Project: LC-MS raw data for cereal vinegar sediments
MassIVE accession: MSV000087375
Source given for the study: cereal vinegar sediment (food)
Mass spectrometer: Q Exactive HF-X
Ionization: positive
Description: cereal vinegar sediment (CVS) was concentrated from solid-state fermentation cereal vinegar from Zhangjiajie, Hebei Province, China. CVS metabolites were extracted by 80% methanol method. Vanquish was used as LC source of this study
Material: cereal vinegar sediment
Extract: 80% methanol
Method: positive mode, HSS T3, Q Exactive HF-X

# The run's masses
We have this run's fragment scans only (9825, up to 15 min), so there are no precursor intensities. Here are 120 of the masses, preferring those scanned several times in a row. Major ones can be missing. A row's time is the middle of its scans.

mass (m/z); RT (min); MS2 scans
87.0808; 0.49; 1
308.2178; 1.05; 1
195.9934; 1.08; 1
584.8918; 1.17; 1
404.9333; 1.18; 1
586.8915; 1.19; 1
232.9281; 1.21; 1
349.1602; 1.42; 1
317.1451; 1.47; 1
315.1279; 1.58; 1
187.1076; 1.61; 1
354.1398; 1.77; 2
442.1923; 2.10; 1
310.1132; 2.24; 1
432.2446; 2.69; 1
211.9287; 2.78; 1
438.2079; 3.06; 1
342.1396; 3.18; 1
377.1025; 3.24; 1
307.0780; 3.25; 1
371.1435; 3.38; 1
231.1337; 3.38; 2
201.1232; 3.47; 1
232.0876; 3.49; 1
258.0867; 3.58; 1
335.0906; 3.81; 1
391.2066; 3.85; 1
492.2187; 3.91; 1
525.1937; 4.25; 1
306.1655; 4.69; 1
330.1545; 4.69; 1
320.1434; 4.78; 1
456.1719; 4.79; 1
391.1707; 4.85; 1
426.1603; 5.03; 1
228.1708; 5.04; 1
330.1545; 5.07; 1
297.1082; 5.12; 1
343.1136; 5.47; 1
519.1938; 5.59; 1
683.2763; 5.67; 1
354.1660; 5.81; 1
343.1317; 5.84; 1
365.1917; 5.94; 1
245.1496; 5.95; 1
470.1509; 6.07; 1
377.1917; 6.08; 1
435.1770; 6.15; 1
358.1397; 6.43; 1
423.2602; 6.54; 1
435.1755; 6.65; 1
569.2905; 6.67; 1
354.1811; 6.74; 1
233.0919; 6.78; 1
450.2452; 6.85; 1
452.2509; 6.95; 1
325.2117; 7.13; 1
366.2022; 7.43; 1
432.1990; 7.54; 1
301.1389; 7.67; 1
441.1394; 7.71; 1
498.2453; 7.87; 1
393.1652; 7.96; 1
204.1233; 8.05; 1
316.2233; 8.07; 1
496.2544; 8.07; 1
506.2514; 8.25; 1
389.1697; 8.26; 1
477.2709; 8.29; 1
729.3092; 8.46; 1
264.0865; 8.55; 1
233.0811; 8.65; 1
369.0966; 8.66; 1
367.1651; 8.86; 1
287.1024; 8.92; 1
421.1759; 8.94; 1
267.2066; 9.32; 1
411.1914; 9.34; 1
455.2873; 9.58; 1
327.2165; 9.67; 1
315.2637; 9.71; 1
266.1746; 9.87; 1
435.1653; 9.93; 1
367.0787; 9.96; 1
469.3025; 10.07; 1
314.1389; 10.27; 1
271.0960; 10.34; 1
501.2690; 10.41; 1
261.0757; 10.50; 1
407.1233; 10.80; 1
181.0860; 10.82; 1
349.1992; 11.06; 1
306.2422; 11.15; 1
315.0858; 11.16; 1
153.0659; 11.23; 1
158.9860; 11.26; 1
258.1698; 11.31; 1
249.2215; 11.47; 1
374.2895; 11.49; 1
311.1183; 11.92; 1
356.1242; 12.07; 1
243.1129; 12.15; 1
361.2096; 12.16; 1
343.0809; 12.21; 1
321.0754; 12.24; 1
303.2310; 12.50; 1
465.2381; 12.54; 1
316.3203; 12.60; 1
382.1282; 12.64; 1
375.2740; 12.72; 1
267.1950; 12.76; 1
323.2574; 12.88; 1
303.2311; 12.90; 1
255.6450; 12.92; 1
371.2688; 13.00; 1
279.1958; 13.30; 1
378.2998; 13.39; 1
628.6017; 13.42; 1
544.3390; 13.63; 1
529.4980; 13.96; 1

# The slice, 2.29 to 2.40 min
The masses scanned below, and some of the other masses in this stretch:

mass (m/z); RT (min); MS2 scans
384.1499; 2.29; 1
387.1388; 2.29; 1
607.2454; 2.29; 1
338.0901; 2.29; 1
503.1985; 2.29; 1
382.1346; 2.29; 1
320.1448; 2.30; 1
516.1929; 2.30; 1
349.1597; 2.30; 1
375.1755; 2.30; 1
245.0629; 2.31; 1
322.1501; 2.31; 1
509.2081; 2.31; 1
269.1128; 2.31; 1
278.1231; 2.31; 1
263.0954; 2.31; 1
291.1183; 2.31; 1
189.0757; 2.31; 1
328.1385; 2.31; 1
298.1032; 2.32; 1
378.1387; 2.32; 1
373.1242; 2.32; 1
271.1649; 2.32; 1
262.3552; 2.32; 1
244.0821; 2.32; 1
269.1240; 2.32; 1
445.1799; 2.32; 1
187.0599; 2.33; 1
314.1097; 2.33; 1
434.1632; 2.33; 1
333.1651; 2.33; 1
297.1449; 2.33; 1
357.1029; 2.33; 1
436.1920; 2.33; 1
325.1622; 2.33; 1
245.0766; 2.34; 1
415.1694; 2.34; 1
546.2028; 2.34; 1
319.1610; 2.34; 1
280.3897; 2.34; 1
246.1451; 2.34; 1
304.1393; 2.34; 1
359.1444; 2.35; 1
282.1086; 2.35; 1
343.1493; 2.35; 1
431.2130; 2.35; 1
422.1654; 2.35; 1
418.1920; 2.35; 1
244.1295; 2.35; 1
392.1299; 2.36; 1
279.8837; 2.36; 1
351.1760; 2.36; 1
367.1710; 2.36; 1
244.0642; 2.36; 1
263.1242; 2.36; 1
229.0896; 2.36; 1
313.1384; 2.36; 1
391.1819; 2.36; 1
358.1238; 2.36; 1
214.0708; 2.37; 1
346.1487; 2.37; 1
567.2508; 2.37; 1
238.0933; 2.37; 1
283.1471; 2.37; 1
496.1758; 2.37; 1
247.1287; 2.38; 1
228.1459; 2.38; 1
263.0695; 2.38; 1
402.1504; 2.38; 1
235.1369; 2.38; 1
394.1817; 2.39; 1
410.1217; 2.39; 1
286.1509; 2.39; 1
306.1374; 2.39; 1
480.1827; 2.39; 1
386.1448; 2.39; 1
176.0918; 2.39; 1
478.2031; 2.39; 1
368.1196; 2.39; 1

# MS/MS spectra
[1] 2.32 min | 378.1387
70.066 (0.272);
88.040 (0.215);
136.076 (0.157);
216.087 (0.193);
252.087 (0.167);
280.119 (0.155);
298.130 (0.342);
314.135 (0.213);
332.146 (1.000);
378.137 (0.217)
Neutral losses: C6H10O5 to 216.087. Small ions: 136.076 C8H10NO+, 88.040 C3H6NO2+, 70.066 C4H8N+. No formula scored well. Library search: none.

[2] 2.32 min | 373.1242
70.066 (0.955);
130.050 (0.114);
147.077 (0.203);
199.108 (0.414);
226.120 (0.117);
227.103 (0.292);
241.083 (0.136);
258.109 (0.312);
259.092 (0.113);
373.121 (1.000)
Neutral losses: C5H8O4 to 241.083. Small ions: 147.077 C5H11N2O3+, 130.050 C5H8NO3+, 70.066 C4H8N+. No formula scored well. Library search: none.

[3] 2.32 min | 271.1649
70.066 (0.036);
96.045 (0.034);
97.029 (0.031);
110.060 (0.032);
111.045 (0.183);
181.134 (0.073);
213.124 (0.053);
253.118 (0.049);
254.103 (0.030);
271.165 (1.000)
Small ions: 111.045 C6H7O2+, 97.029 C5H5O2+, 96.045 C5H6NO+, 70.066 C4H8N+. Formula candidates: C13H23N2O4+, score 0.40. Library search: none.

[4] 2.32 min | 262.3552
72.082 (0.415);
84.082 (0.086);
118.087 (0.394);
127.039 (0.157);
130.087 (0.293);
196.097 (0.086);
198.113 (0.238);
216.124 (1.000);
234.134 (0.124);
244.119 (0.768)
No formula scored well. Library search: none.

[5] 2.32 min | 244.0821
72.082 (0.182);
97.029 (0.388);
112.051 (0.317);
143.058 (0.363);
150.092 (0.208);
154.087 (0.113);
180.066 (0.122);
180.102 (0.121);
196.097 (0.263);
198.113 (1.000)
Neutral losses: CH2O2 + H2O to 180.066. Small ions: 154.087 C8H12NO2+, 112.051 C4H6N3O+, 97.029 C5H5O2+, 72.082 C4H10N+. No formula scored well. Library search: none.

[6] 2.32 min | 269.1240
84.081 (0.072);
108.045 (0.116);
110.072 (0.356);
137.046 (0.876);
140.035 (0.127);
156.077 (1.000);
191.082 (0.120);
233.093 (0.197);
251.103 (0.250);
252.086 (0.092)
Small ions: 156.077 C6H10N3O2+, 140.035 C6H6NO3+, 137.046 C5H5N4O+, 110.072 C5H8N3+, 108.045 C6H6NO+, 84.081 C5H10N+. Formula candidates: C11H17N4O4+, score 0.36. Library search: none.

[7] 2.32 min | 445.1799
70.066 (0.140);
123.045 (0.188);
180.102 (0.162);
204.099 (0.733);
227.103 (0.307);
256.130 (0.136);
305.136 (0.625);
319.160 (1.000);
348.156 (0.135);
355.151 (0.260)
Small ions: 123.045 C7H7O2+, 70.066 C4H8N+. No formula scored well. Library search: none.

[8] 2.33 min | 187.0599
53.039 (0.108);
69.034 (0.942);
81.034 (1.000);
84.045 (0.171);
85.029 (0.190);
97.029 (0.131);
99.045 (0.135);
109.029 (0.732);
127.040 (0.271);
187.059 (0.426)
Ion formula C8H11O5+; adduct and structure open. (p = 1.00).
Peak assignments:
- 187.059: C8H11O5+ (precursor)
- 127.040: C6H7O3+ (loss of C2H4O2)
- 109.029: C6H5O2+ (loss of C2H6O3)
- 99.045: C5H7O2+ (loss of C3H4O3)
- 97.029: C5H5O2+ (loss of C3H6O3)
- 85.029: C4H5O2+
- 81.034: C5H5O+
- 69.034: C4H5O+
- 53.039: C4H5+

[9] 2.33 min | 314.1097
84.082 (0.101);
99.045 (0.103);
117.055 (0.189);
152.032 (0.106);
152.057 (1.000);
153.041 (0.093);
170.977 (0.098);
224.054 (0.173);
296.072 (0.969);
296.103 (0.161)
Neutral losses: C6H10O5 to 152.057. Small ions: 117.055 C5H9O3+, 99.045 C5H7O2+, 84.082 C5H10N+. No formula scored well. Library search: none.

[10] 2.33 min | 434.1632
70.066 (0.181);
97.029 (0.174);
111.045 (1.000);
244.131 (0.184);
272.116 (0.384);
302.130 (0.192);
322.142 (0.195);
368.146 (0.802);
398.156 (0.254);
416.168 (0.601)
Small ions: 111.045 C6H7O2+, 97.029 C5H5O2+, 70.066 C4H8N+. No formula scored well. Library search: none.

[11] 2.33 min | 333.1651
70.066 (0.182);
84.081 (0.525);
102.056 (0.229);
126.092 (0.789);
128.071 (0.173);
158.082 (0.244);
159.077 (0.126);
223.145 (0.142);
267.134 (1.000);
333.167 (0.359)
Tentative composition C14H25N2O7+. (p = 0.84).
Peak assignments:
- 333.167: C14H25N2O7+ (precursor)
- 267.134: C13H19N2O4+
- 223.145: C12H19N2O2+
- 159.077: C6H11N2O3+
- 158.082: C7H12NO3+
- 128.071: C6H10NO2+
- 126.092: C7H12NO+
- 102.056: C4H8NO2+
- 84.081: C5H10N+
- 70.066: C4H8N+

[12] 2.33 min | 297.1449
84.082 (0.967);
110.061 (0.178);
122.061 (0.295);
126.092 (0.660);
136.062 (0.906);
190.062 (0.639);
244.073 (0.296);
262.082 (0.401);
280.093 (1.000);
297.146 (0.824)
Small ions: 136.062 C5H6N5+, 126.092 C7H12NO+, 122.061 C7H8NO+, 110.061 C6H8NO+, 84.082 C5H10N+. No formula scored well. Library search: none.

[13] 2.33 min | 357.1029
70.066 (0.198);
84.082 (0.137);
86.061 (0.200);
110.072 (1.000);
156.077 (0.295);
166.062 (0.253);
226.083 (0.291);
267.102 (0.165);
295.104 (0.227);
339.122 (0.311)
Small ions: 156.077 C6H10N3O2+, 110.072 C5H8N3+, 86.061 C4H8NO+, 84.082 C5H10N+, 70.066 C4H8N+. No formula scored well. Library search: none.

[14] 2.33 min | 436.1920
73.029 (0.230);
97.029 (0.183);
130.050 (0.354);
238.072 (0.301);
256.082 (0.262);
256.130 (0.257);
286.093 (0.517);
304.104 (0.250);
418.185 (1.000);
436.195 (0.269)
Neutral losses: C6H12O6 to 256.130. Small ions: 130.050 C5H8NO3+, 97.029 C5H5O2+, 73.029 C3H5O2+. No formula scored well. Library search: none.

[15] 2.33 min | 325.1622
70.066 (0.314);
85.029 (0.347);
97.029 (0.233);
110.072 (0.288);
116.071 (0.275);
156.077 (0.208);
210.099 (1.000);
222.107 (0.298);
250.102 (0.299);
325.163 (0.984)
Small ions: 156.077 C6H10N3O2+, 116.071 C5H10NO2+, 110.072 C5H8N3+, 97.029 C5H5O2+, 85.029 C4H5O2+, 70.066 C4H8N+. Formula candidates: C13H21N6O4+, score 0.09. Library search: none.

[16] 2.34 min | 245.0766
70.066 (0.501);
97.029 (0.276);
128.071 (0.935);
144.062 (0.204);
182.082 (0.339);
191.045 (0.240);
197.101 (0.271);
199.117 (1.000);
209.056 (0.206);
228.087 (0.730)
Tentative composition C9H13N2O6+. The call may need more than this one scan.

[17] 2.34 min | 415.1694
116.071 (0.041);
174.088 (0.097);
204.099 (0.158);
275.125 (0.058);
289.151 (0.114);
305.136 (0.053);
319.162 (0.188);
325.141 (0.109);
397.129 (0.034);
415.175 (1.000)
Small ions: 174.088 C6H12N3O3+, 116.071 C5H10NO2+. No formula scored well. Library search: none.

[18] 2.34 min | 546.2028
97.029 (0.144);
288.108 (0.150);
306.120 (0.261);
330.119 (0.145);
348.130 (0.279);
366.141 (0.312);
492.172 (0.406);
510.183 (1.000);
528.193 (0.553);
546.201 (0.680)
Neutral losses: H2O to 528.193, 2 H2O to 510.183, 3 H2O to 492.172, C6H12O6 to 366.141. Small ions: 97.029 C5H5O2+. No formula scored well. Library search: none.

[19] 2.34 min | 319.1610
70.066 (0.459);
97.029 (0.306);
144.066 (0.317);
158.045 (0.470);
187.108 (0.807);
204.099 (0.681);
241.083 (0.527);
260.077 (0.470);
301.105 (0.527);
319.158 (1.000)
Small ions: 144.066 C6H10NO3+, 97.029 C5H5O2+, 70.066 C4H8N+. No formula scored well. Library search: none.

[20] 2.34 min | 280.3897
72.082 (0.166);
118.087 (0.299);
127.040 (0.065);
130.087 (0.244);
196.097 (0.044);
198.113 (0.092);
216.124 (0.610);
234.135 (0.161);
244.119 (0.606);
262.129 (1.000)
Small ions: 72.082 C4H10N+. No formula scored well. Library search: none.

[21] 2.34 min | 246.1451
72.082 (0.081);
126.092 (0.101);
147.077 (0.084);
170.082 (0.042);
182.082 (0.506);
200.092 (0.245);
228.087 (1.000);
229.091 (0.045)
Tentative composition C10H20N3O4+.

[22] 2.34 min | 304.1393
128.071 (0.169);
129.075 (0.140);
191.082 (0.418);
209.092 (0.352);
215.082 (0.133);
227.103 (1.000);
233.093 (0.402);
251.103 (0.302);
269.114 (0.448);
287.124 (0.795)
Reads as calcium adduct ion (CaC8H25N4O4Na+). (p = 0.53)

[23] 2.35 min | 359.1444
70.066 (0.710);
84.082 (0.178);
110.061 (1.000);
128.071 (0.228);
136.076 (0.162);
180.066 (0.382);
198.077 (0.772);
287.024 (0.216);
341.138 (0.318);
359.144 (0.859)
Tentative composition C15H23N2O8+. (p = 0.81).
Peak assignments:
- 359.144: C15H23N2O8+ (precursor)
- 198.077: C9H12NO4+
- 180.066: C9H10NO3+
- 136.076: C8H10NO+
- 128.071: C6H10NO2+
- 110.061: C6H8NO+
- 84.082: C5H10N+
- 70.066: C4H8N+
Ranked candidates for C15H22N2O8 [M+H]+:
- CC(=O)NC1C(O)C=C(C(=O)O)OC1C(O)C(O)CNC(=O)C1CC1: 10%
- something else: 90%

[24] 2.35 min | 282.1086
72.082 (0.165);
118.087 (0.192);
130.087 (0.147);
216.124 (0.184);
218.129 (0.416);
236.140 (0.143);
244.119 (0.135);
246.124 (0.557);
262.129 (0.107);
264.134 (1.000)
Ion formula C12H16N3O5+; adduct and structure open. Another ion of the same compound would help confirm this. Much of the strong signal is not assigned to this ion.

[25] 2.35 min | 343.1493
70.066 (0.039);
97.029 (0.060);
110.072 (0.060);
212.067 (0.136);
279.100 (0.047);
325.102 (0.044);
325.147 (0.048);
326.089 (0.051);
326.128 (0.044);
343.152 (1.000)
Small ions: 110.072 C5H8N3+, 97.029 C5H5O2+, 70.066 C4H8N+. No formula scored well. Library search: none.

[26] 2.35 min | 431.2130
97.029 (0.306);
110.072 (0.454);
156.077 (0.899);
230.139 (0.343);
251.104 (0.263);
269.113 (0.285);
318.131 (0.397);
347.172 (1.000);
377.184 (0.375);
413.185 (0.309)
C18H31N4O8+; most likely C18H30N4O8 as [M+H]+. No structure assigned. (p = 0.90). Class: Carboxylic acids and derivatives.
Peak assignments:
- 377.184: C18H25N4O5+ (loss of 3 H2O)
- 318.131: C12H20N3O7+
- 251.104: C12H15N2O4+
- 230.139: C11H20NO4+
- 156.077: C6H10N3O2+
- 110.072: C5H8N3+
- 97.029: C5H5O2+
Ranked candidates for C18H30N4O8 [M+H]+:
- CC(C)CC(NCC(=O)C(O)C(O)C(O)CO)C(=O)NC(Cc1cnc[nH]1)C(=O)O (in silico): 6%
- CCC(C)C(NCC(=O)C(O)C(O)C(O)CO)C(=O)NC(Cc1cnc[nH]1)C(=O)O (in silico): 4%
- something else: 90%

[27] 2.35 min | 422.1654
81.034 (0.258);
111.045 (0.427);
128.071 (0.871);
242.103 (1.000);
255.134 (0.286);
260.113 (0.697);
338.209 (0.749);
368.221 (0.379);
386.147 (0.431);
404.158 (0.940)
Neutral losses: H2O to 404.158, 2 H2O to 386.147, C6H10O5 to 260.113, C6H12O6 to 242.103. Small ions: 128.071 C6H10NO2+, 111.045 C6H7O2+, 81.034 C5H5O+. No formula scored well. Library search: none.

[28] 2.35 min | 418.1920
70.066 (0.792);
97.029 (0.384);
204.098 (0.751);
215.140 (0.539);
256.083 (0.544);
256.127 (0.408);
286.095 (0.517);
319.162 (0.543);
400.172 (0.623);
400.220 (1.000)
Small ions: 97.029 C5H5O2+, 70.066 C4H8N+. No formula scored well. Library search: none.

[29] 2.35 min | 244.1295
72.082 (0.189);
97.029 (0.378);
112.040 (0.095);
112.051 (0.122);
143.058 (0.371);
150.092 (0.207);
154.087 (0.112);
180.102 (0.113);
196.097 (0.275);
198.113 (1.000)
Tentative composition C10H18N3O4+.

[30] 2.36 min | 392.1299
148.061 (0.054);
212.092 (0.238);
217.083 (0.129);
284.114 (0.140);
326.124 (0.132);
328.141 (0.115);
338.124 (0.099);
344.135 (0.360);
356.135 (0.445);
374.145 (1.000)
Ion formula C14H22N3O10+; adduct and structure open. This scan alone may not settle the call. Much of the strong signal is not assigned to this ion.

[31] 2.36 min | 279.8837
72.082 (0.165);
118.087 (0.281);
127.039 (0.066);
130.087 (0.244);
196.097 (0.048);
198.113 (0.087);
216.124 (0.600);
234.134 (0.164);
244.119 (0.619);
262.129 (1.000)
Small ions: 72.082 C4H10N+. No formula scored well. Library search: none.

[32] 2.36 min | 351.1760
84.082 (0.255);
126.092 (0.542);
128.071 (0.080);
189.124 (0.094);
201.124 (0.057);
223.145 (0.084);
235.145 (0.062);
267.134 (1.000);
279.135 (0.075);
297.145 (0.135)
C14H27N2O8+; most likely C14H26N2O8 as [M+H]+. No structure assigned. (p = 0.95). Class: Carboxylic acids and derivatives.
Peak assignments:
- 297.145: C14H21N2O5+ (loss of 3 H2O)
- 279.135: C14H19N2O4+
- 267.134: C13H19N2O4+
- 235.145: C13H19N2O2+
- 223.145: C12H19N2O2+
- 201.124: C9H17N2O3+
- 189.124: C8H17N2O3+
- 128.071: C6H10NO2+
- 126.092: C7H12NO+
- 84.082: C5H10N+

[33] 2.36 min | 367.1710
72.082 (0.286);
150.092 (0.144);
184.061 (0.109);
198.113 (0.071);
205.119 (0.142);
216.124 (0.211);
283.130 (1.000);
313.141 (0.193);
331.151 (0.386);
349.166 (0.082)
C14H27N2O9+; most likely C14H26N2O9 as [M+H]+. No structure assigned. (p = 0.93). Class: Carboxylic acids and derivatives.
Peak assignments:
- 331.151: C14H23N2O7+ (loss of 2 H2O)
- 313.141: C14H21N2O6+ (loss of 3 H2O)
- 283.130: C13H19N2O5+
- 216.124: C10H18NO4+
- 205.119: C8H17N2O4+
- 198.113: C10H16NO3+
- 184.061: C8H10NO4+
- 150.092: C9H12NO+
- 72.082: C4H10N+

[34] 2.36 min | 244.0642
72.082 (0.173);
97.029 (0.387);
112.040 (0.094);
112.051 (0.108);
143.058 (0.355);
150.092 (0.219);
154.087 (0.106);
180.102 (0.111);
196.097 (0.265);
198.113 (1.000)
Small ions: 150.092 C9H12NO+, 112.040 C5H6NO2+, 97.029 C5H5O2+, 72.082 C4H10N+. No formula scored well. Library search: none.

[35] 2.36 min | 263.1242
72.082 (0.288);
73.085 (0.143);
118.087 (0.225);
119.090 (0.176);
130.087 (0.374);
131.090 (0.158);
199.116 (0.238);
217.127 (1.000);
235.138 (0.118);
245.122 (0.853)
Small ions: 130.087 C6H12NO2+, 118.087 C5H12NO2+, 72.082 C4H10N+. No formula scored well. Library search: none.

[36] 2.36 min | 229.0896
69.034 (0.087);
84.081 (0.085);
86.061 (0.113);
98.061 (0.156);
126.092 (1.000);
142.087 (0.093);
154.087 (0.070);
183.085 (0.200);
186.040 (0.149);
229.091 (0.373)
Neutral losses: CH2O2 to 183.085. Small ions: 69.034 C4H5O+. No formula scored well. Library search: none.

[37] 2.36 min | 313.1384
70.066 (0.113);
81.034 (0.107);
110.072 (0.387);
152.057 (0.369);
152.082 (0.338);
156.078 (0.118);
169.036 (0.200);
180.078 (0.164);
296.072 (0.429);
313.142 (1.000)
Tentative composition C14H21N2O6+. May be an in-source fragment.

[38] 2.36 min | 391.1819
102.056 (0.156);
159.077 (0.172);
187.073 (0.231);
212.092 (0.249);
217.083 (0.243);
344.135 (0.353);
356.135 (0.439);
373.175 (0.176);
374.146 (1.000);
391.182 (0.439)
Tentative composition C15H27N4O8+. Another ion of the same compound would help confirm this.

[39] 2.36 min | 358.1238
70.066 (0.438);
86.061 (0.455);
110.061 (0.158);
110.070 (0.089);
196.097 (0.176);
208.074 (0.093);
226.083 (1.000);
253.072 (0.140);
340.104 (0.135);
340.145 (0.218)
Reads as calcium adduct ion (CaC14H26N2O4S+). (p = 0.52)

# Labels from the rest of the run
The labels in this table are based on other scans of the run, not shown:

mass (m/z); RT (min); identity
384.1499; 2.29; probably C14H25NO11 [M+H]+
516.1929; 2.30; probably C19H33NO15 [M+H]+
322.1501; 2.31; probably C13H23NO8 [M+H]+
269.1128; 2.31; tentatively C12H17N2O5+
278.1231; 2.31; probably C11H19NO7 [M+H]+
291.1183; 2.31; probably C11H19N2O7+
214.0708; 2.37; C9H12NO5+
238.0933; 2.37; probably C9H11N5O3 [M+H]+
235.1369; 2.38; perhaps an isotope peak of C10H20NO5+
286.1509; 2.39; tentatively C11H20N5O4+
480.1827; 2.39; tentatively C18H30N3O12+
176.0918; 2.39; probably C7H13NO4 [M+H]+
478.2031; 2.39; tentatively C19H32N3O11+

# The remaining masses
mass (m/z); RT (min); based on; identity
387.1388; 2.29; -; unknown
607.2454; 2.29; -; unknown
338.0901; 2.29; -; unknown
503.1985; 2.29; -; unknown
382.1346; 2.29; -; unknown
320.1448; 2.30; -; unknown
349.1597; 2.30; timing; probably [M+H-H2O]+ of the molecule that gives 367.1710 (C14H26N2O9)
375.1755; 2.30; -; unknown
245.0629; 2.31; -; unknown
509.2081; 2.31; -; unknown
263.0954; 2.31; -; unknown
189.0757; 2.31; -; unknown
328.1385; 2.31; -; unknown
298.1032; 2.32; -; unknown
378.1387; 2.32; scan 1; unknown
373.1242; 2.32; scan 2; unknown
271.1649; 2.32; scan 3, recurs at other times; unknown (perhaps background, or a peak's tail)
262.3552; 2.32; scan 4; unknown
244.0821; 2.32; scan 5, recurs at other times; unknown (perhaps background, or a peak's tail)
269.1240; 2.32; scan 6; unknown
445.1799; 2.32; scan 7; unknown
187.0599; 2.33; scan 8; C8H11O5+
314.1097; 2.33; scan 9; unknown
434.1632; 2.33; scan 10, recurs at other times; unknown (perhaps background, or a peak's tail)
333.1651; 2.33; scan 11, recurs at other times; tentatively C14H25N2O7+ (perhaps background, or a peak's tail)
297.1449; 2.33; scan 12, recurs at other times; unknown (perhaps background, or a peak's tail)
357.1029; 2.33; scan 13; unknown
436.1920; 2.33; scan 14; unknown
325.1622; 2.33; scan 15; unknown
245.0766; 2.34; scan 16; tentatively C9H13N2O6+
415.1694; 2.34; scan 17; unknown
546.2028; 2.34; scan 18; unknown
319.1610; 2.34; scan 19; unknown
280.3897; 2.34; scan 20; unknown
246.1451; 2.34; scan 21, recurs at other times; tentatively C10H20N3O4+ (perhaps background, or a peak's tail)
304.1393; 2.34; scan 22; probably a calcium adduct ion
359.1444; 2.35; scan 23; tentatively C15H23N2O8+
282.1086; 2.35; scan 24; probably C12H16N3O5+ (the spectrum may be mixed)
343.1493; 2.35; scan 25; unknown
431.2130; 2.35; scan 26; probably C18H30N4O8 [M+H]+
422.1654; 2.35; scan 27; unknown
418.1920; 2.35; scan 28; unknown
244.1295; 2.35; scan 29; tentatively C10H18N3O4+
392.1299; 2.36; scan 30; probably C14H22N3O10+ (the spectrum may be mixed)
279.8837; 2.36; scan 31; unknown
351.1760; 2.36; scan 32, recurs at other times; probably C14H26N2O8 [M+H]+ (perhaps background, or a peak's tail)
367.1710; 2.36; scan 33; probably C14H26N2O9 [M+H]+
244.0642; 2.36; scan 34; unknown
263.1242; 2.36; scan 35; unknown
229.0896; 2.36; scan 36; unknown
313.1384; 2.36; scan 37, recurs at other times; tentatively C14H21N2O6+ (perhaps background, or a peak's tail)
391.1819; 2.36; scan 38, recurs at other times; tentatively C15H27N4O8+ (perhaps background, or a peak's tail)
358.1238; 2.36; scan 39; probably a calcium adduct ion
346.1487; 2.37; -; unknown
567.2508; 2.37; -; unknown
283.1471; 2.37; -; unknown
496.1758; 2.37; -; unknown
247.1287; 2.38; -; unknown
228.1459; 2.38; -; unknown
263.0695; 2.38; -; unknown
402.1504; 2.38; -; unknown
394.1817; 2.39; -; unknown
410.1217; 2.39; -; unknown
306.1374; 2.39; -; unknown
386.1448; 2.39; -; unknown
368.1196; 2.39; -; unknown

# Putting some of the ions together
- At 2.36 min, 2 masses probably come from one molecule, C14H26N2O9: 367.1710 [M+H]+ and 349.1597 [M+H-H2O]+.